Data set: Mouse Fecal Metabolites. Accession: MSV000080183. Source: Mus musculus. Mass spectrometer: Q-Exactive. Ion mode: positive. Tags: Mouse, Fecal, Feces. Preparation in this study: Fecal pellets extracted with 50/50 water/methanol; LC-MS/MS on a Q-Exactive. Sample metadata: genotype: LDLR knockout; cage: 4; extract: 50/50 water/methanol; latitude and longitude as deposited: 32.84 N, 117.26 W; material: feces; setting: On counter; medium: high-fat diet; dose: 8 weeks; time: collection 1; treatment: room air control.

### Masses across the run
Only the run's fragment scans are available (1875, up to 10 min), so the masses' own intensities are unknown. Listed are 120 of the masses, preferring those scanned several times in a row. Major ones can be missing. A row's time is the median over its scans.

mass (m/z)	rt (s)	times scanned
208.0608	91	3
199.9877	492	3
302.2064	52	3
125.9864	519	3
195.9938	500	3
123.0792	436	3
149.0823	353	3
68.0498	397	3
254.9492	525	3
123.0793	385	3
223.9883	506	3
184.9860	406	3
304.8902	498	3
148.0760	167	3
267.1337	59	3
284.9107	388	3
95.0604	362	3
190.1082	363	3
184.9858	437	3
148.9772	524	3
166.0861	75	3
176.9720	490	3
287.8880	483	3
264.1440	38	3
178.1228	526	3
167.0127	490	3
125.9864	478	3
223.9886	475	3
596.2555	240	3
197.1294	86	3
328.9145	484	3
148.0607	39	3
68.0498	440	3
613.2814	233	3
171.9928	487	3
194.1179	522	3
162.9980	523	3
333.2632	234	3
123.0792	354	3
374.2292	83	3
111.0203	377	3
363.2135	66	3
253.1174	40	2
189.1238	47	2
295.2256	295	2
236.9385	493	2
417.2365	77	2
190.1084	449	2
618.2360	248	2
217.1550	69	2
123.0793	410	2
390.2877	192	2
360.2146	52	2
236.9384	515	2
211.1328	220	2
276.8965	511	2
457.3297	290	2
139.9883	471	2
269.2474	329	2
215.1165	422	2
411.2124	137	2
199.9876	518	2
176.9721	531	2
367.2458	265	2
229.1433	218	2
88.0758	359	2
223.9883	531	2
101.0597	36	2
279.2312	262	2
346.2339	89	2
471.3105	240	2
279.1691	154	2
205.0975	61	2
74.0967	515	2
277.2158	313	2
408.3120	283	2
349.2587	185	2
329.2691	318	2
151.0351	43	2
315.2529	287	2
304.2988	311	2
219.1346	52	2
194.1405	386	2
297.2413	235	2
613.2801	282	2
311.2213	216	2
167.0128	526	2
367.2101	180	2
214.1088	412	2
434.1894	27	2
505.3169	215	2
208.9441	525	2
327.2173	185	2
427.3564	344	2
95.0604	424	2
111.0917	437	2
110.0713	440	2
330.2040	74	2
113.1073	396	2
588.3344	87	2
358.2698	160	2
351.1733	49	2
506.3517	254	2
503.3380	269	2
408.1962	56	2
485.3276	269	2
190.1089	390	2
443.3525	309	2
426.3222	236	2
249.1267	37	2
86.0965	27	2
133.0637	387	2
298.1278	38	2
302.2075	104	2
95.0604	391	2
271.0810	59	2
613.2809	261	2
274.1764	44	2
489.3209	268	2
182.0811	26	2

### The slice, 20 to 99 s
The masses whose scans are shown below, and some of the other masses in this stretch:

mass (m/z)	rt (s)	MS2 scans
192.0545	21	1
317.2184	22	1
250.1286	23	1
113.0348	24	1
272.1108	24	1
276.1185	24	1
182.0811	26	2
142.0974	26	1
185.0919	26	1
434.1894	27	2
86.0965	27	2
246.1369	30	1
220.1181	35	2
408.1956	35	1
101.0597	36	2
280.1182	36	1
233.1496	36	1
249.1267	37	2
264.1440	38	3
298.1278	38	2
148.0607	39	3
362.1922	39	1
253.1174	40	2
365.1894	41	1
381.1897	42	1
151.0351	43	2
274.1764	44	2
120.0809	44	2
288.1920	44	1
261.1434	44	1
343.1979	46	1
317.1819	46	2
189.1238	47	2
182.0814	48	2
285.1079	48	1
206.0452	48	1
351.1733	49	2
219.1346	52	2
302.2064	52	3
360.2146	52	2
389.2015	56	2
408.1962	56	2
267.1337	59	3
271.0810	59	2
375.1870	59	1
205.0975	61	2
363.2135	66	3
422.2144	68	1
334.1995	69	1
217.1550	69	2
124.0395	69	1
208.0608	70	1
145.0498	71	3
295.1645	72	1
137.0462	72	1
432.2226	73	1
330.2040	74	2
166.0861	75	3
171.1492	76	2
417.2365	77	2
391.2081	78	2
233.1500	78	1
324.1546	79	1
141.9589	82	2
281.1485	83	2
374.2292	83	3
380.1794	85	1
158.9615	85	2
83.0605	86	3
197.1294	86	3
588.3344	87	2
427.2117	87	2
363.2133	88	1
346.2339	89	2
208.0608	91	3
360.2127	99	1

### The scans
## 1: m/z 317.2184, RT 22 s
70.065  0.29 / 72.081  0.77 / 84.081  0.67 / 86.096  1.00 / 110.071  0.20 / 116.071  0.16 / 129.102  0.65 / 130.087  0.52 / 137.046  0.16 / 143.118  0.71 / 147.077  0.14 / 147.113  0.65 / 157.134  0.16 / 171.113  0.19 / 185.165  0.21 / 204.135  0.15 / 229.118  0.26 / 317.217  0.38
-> Peaks explained: 143.118 C7H15N2O+, 86.096 C5H12N+, 72.081 C4H10N+. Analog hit: isoleucylisoleucyllysine | CCC(C)C(N)C(=O)NC(C(=O)NC(CCCCN)C(=O)O)C(C)CC | [M+H]+ | delta -56.0626 | -C4H8. Formula C14H28N4O4, [M+H]+. The scaffold is a hypothesis.

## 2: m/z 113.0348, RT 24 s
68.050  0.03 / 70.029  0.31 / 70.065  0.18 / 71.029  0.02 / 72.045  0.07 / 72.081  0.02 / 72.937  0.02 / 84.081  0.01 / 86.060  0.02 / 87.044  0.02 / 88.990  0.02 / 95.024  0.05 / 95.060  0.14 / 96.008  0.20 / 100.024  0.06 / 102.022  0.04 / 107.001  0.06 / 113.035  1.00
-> Peaks explained: 96.008 C4H2NO2+, 70.029 C3H4NO+. Ion C4H5N2O2+, likely [M+H]+ of C4H4N2O2; structure open. (p = 0.98).
Candidates for C4H4N2O2 [M+H]+, with the chance of each:
Uracil, O=c1cc[nH]c(=O)[nH]1, p=0.36
4-iminooxazin-3-one, N=c1cco[nH]c1=O, p=0.05
other, p=0.59

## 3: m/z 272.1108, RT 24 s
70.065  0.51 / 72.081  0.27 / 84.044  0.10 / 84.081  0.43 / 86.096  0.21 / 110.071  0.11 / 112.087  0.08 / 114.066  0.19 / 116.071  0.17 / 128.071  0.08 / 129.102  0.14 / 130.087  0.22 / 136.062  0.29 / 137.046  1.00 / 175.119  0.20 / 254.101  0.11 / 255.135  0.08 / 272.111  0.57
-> Ion C10H19NNaO6+, likely [M+Na]+ of C10H19NO6; structure open. Another ion of the same compound would help confirm this. (p = 0.91)

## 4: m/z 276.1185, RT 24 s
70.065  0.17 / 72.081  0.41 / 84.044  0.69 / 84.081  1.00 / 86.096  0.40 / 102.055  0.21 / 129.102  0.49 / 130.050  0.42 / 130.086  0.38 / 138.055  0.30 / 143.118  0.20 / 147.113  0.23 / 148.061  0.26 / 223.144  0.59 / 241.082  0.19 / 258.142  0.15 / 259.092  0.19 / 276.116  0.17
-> Ion C10H18N3O6+, likely [M+H]+ of C10H17N3O6; structure open. This scan alone may not settle the call. (p = 0.88)

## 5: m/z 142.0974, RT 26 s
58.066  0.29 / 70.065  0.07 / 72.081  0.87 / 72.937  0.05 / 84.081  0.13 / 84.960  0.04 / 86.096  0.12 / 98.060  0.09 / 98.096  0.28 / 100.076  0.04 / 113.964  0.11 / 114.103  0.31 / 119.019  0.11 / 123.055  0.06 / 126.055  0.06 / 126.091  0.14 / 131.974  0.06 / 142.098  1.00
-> Peaks explained: 114.103 C5H12N3+, 72.081 C4H10N+. The ion is C6H12N3O+. (p = 0.95).
Candidates for C6H11N3O [M+H]+, with the chance of each:
2-imino-1,5,5-trimethylimidazolidin-4-one, CN1C(=N)NC(=O)C1(C)C, p=0.31
other, p=0.69

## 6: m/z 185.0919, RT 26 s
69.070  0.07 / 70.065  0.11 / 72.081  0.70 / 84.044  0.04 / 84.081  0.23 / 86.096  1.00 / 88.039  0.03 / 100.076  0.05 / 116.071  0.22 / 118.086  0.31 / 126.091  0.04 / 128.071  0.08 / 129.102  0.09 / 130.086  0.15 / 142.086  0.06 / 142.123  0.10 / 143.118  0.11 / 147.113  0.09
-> Assigned ions: 130.086 C6H12NO2+, 118.086 C5H12NO2+, 116.071 C5H10NO2+, 86.096 C5H12N+, 84.081 C5H10N+, 72.081 C4H10N+. The ion is C8H13N2O3+. (p = 1.00)

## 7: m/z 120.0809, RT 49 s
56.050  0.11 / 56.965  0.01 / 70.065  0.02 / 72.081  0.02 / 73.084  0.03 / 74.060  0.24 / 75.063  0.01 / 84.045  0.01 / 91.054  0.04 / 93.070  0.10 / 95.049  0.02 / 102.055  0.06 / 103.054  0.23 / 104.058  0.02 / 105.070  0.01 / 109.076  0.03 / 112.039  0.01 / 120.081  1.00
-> Assigned product ions: 103.054 C8H7+, 93.070 C7H9+, 91.054 C7H7+, 70.065 C4H8N+, 56.050 C3H6N+. The ion is C8H10N+. May be an in-source fragment. (p = 1.00)

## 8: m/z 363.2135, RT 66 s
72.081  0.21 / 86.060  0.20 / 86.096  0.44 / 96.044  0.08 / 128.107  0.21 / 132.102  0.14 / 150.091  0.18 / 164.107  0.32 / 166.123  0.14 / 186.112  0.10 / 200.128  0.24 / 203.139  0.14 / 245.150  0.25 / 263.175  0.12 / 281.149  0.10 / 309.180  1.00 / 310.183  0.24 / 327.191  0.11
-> Assigned ions: 309.180 C16H25N2O4+, 245.150 C11H21N2O4+, 164.107 C10H14NO+, 86.096 C5H12N+. Ion C16H31N2O7+, likely [M+H]+ of C16H30N2O7; structure open. (p = 0.84)

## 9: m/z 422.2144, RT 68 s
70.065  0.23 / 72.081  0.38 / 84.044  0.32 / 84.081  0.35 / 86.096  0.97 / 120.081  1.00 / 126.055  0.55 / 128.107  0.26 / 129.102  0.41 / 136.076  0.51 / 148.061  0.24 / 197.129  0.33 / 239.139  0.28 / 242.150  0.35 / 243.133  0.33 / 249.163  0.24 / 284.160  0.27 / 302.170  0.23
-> Ion formula probably C17H32N3O9+. Another ion of the same compound would help confirm this. (p = 0.57)

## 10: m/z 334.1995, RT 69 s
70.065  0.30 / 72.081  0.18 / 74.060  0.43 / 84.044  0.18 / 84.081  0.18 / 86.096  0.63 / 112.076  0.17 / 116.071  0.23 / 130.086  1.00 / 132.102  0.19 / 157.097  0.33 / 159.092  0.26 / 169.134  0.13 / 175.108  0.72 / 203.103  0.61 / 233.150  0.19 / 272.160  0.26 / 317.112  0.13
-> Ion C14H28N3O6+, likely [M+H]+ of C14H27N3O6; structure open. This scan alone may not settle the call. (p = 0.78)

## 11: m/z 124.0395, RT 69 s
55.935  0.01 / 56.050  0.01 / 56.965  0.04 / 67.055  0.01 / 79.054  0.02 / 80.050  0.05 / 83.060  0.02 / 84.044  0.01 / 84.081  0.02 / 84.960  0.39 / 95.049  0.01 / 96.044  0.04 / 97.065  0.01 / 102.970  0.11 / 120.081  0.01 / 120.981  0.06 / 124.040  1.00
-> Ion formula probably C6H6NO2+. This spectrum alone may not be enough to confirm it.

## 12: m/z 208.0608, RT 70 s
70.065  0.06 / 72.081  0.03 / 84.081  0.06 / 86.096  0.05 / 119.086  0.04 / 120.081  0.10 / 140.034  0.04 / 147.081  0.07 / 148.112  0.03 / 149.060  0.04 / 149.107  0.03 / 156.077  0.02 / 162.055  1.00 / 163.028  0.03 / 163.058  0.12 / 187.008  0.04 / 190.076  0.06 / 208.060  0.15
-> Peaks explained: 162.055 C9H8NO2+, 149.060 C9H9O2+, 120.081 C8H10N+. Ion C10H10NO4+, likely [M+H]+ of C10H9NO4; structure open. (p = 0.89).
Candidates for C10H9NO4 [M+H]+, with the chance of each:
O=C1NC(C(=O)O)Cc2ccc(O)cc21, p=0.06
JS-1, O=C(O)C1Cc2cc(O)c(O)cc2C=N1, p=0.04
other, p=0.90

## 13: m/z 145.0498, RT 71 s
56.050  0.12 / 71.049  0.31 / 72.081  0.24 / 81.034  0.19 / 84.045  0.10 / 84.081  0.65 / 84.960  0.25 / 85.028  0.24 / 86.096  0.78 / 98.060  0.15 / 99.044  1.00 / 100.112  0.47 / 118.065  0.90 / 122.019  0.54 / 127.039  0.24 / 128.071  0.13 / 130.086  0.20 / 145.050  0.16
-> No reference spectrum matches. No confident formula. Losses from the precursor: H2O to 127.039, CH2O2 to 99.044, C2H4O2 to 85.028, C2H2O3 to 71.049. Low-mass fragments fit 85.028 C4H5O2+, 84.045 C4H6NO+.

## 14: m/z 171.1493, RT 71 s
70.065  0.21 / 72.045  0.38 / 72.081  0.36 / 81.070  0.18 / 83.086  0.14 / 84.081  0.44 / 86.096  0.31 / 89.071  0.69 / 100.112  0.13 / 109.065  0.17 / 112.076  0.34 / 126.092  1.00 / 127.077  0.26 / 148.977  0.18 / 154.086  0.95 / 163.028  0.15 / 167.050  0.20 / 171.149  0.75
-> Fragments: 126.092 C7H12NO+, 89.071 C3H9N2O+, 84.081 C5H10N+. Ion formula probably C9H19N2O+. (p = 0.64).
Candidates for C9H18N2O [M+H]+, with the chance of each:
3-Cyclohexyl-1,1-dimethylurea, CN(C)C(=O)NC1CCCCC1, p=0.11
other, p=0.89

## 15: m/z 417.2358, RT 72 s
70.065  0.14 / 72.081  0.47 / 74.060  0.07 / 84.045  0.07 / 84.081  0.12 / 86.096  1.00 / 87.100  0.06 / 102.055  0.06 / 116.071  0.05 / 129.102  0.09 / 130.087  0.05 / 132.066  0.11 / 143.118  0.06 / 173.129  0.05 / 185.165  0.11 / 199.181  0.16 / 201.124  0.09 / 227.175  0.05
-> Ion C18H33N4O7+, likely [M+H]+ of C18H32N4O7; structure open. This scan alone may not settle the call. (p = 0.72)

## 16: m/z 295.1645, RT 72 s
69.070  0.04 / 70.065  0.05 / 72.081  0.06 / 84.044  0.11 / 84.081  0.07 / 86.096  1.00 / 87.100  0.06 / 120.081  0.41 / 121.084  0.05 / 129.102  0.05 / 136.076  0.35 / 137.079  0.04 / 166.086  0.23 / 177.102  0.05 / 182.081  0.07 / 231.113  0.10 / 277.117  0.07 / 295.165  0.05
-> Peaks explained: 166.086 C9H12NO2+, 136.076 C8H10NO+, 120.081 C8H10N+, 86.096 C5H12N+. [M+H]+ of C15H22N2O4; probably H-Tyr-Leu-OH, CC(C)CC(NC(=O)C(N)Cc1ccc(O)cc1)C(=O)O or a near isomer. (p = 0.76)

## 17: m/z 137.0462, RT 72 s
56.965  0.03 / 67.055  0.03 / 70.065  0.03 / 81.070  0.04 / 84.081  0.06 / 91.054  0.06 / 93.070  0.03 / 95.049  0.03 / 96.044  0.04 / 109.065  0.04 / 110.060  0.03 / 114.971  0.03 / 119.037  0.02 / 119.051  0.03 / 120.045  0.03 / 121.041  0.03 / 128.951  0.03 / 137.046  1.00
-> Ion C5H5N4O+, likely [M+H]+ of C5H4N4O; structure open.

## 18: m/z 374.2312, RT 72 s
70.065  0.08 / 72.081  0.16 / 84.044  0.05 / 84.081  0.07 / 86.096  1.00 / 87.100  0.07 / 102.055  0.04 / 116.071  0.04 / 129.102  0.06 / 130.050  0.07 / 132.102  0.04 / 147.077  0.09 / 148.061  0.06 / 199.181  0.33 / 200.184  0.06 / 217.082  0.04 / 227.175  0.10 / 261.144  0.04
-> Assigned ions: 199.181 C11H23N2O+, 86.096 C5H12N+, 72.081 C4H10N+. Tentatively Ile-Ile-Glu, CCC(C)C(N)C(=O)NC(C(=O)NC(CCC(=O)O)C(=O)O)C(C)CC or a related isomer (C17H31N3O6, [M+H]+). (p = 0.51).
Candidates for C17H31N3O6 [M+H]+, with the chance of each:
Ile-Ile-Glu, CCC(C)C(N)C(=O)NC(C(=O)NC(CCC(=O)O)C(=O)O)C(C)CC, p=0.16
Leu-Leu-Glu, CC(C)CC(N)C(=O)NC(CC(C)C)C(=O)NC(CCC(=O)O)C(=O)O, p=0.10
Ile-Leu-Glu, CCC(C)C(N)C(=O)NC(CC(C)C)C(=O)NC(CCC(=O)O)C(=O)O, p=0.07
Leu-Ile-Glu, CCC(C)C(NC(=O)C(N)CC(C)C)C(=O)NC(CCC(=O)O)C(=O)O, p=0.05
other, p=0.62

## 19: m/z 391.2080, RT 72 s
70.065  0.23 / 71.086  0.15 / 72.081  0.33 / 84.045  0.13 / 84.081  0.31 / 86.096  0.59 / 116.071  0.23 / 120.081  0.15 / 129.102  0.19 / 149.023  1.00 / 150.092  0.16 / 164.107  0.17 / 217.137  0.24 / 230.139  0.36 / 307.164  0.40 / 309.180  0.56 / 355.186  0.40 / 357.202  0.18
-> Ion C17H31N2O8+, likely [M+H]+ of C17H30N2O8; structure open. This scan alone may not settle the call. (p = 0.87)

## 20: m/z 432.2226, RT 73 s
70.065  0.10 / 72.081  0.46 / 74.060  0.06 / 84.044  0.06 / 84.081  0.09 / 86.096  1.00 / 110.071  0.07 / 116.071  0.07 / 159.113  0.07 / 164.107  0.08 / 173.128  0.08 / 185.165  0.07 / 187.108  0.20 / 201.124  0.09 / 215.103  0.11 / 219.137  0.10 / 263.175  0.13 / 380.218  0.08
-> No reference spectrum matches. No confident formula. Low-mass fragments fit 116.071 C5H10NO2+, 86.096 C5H12N+, 84.081 C5H10N+, 72.081 C4H10N+, 70.065 C4H8N+. Commonly read as 86.096 (leucine or isoleucine immonium), though other structures fit.

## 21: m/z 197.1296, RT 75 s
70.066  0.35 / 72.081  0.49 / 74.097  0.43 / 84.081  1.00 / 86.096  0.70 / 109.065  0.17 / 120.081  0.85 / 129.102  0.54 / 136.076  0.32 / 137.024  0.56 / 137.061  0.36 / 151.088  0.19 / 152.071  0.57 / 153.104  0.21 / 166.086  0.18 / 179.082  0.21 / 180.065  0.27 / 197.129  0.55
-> Fragment formulas: 120.081 C8H10N+, 86.096 C5H12N+, 84.081 C5H10N+. Ion formula probably C10H17N2O2+. (p = 0.80)

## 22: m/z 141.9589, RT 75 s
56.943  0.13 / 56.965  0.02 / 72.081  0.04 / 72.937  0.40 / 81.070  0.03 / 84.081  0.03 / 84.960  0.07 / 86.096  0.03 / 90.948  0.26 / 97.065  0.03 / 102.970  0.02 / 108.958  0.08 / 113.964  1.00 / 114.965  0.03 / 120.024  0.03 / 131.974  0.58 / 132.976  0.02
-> Reads as inorganic or metal-containing ion. (p = 0.80)

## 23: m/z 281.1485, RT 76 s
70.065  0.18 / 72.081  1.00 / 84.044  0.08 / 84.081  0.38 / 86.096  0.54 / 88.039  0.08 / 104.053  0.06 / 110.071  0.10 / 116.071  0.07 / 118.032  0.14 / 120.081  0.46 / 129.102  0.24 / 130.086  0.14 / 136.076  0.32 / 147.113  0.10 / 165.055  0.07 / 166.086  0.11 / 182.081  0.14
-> Fragments: 86.096 C5H12N+, 72.081 C4H10N+. [M+H]+ of C14H20N2O4; probably Val-Tyr, CC(C)C(N)C(=O)NC(Cc1ccc(O)cc1)C(=O)O or a near isomer. (p = 0.79).
Candidates for C14H20N2O4 [M+H]+, with the chance of each:
Val-Tyr, CC(C)C(N)C(=O)NC(Cc1ccc(O)cc1)C(=O)O, p=0.43
other, p=0.57

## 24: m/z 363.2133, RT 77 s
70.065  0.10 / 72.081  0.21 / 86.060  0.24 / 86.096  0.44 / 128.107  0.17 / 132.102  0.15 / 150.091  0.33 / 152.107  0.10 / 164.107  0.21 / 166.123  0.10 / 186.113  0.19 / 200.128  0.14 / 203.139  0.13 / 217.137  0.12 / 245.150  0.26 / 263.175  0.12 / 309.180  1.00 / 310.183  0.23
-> Assigned ions: 309.180 C16H25N2O4+, 245.150 C11H21N2O4+, 150.091 C9H12NO+, 86.096 C5H12N+, 86.060 C4H8NO+, 72.081 C4H10N+. Ion C16H31N2O7+, likely [M+H]+ of C16H30N2O7; structure open. (p = 0.85)

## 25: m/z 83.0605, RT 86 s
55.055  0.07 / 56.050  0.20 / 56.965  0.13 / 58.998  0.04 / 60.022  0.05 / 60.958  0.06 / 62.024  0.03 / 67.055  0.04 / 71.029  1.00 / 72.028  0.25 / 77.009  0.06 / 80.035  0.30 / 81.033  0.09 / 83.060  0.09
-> Ion formula probably C4H7N2+. This spectrum alone may not be enough to confirm it. Some main peaks are unassigned, so the spectrum may be mixed.

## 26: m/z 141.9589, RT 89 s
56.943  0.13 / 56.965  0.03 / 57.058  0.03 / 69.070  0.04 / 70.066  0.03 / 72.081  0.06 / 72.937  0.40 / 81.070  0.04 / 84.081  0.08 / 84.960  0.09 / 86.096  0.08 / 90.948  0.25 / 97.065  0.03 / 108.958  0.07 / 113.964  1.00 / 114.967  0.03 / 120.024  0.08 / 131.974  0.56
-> Reads as inorganic or metal-containing ion. (p = 0.80)

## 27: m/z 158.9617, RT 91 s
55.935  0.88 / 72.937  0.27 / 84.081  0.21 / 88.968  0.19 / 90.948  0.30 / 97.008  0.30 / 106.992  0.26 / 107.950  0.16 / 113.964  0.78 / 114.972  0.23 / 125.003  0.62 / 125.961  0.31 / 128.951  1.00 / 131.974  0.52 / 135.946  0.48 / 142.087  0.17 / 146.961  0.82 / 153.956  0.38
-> Reads as salt cluster ion. (p = 0.80)

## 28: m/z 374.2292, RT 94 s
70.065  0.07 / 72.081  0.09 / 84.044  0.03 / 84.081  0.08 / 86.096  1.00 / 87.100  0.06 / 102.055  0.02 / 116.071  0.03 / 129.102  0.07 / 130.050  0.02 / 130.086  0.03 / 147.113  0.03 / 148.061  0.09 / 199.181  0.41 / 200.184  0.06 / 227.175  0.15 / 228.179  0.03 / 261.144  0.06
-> Fragment formulas: 227.175 C12H23N2O2+, 199.181 C11H23N2O+, 148.061 C5H10NO4+, 86.096 C5H12N+, 84.081 C5H10N+, 72.081 C4H10N+. Tentatively Ile-Ile-Glu, CCC(C)C(N)C(=O)NC(C(=O)NC(CCC(=O)O)C(=O)O)C(C)CC or a related isomer (C17H31N3O6, [M+H]+). (p = 0.51).
Candidates for C17H31N3O6 [M+H]+, with the chance of each:
Ile-Ile-Glu, CCC(C)C(N)C(=O)NC(C(=O)NC(CCC(=O)O)C(=O)O)C(C)CC, p=0.16
Leu-Leu-Glu, CC(C)CC(N)C(=O)NC(CC(C)C)C(=O)NC(CCC(=O)O)C(=O)O, p=0.10
Ile-Leu-Glu, CCC(C)C(N)C(=O)NC(CC(C)C)C(=O)NC(CCC(=O)O)C(=O)O, p=0.07
Leu-Ile-Glu, CCC(C)C(NC(=O)C(N)CC(C)C)C(=O)NC(CCC(=O)O)C(=O)O, p=0.05
other, p=0.62

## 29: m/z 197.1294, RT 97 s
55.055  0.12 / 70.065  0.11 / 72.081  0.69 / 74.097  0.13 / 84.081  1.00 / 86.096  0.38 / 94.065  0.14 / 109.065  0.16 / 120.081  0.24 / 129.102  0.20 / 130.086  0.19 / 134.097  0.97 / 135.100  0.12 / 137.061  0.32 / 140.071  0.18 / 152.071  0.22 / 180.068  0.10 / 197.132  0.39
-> The ion is C10H17N2O2+. This scan alone may not settle the call. (p = 0.95)

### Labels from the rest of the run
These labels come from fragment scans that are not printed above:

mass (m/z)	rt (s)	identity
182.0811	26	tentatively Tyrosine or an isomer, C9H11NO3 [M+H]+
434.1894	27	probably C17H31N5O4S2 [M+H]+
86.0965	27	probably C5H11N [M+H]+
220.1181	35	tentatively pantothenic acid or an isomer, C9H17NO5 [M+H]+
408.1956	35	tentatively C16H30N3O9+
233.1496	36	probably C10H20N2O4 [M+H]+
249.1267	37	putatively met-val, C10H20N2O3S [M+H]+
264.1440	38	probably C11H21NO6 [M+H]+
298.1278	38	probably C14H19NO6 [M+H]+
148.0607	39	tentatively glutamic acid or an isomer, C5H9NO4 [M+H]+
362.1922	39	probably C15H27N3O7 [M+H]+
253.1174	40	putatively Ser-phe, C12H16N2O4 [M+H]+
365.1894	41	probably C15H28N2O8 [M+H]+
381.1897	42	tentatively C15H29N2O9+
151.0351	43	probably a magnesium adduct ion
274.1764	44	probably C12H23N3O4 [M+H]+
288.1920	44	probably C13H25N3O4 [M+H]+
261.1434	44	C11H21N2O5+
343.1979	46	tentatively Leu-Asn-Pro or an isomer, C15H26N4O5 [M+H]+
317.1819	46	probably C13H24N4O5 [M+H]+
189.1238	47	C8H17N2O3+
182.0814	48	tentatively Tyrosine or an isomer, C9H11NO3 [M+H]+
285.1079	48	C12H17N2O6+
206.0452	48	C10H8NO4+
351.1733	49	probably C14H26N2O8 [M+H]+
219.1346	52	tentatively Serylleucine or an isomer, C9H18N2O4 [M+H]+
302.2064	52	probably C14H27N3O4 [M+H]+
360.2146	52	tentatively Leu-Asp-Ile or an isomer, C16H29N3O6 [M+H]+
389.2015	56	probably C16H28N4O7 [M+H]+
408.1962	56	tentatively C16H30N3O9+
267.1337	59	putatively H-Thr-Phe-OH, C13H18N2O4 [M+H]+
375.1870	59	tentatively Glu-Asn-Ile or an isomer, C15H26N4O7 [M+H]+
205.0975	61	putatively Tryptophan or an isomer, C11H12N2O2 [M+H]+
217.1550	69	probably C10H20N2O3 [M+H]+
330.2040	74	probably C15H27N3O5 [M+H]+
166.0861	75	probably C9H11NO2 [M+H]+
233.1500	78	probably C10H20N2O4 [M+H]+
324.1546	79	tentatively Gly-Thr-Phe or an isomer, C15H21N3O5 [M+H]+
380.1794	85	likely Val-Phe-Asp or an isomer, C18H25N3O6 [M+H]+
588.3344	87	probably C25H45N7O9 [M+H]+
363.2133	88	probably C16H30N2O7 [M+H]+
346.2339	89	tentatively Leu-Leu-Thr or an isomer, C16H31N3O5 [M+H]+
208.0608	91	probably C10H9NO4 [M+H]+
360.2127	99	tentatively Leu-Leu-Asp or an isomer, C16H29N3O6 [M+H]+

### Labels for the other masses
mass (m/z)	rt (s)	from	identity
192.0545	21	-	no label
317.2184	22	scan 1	probably C14H28N4O4 [M+H]+
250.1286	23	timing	probably [M+H]+ of the molecule that gives 272.1108 (C10H19NO6)
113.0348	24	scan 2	probably C4H4N2O2 [M+H]+
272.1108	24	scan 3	probably C10H19NO6 [M+Na]+
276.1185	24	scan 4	probably C10H17N3O6 [M+H]+
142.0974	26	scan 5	C6H12N3O+
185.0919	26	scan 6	C8H13N2O3+
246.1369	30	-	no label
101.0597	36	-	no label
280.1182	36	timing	probably [M+H-H2O]+ of the molecule that gives 298.1278 (C14H19NO6)
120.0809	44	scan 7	C8H10N+
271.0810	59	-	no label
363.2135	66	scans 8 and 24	probably C16H30N2O7 [M+H]+
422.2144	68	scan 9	tentatively C17H32N3O9+
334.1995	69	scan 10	probably C14H27N3O6 [M+H]+
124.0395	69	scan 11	tentatively C6H6NO2+
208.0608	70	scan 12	probably C10H9NO4 [M+H]+
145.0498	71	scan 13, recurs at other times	no label (perhaps background, or a peak's tail)
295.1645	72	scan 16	likely H-Tyr-Leu-OH or an isomer, C15H22N2O4 [M+H]+
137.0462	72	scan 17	probably C5H4N4O [M+H]+
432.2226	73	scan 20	no label
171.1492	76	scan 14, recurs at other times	tentatively C9H19N2O+ (perhaps background, or a peak's tail)
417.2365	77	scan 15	probably C18H32N4O7 [M+H]+
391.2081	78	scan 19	probably C17H30N2O8 [M+H]+
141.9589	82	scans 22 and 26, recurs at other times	probably an inorganic or metal-containing ion (perhaps background, or a peak's tail)
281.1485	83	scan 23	likely Val-Tyr or an isomer, C14H20N2O4 [M+H]+
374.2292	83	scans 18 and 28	tentatively Ile-Ile-Glu or an isomer, C17H31N3O6 [M+H]+
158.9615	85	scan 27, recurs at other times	probably a salt cluster ion (perhaps background, or a peak's tail)
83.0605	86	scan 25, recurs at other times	tentatively C4H7N2+ (the spectrum may be mixed) (perhaps background, or a peak's tail)
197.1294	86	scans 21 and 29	tentatively C10H17N2O2+
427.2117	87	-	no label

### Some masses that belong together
- At 24 s, 2 masses probably come from one molecule, C10H19NO6: 272.1108 [M+Na]+ and 250.1286 [M+H]+.
- At 38 s, 2 masses probably come from one molecule, C14H19NO6: 298.1278 [M+H]+ and 280.1182 [M+H-H2O]+.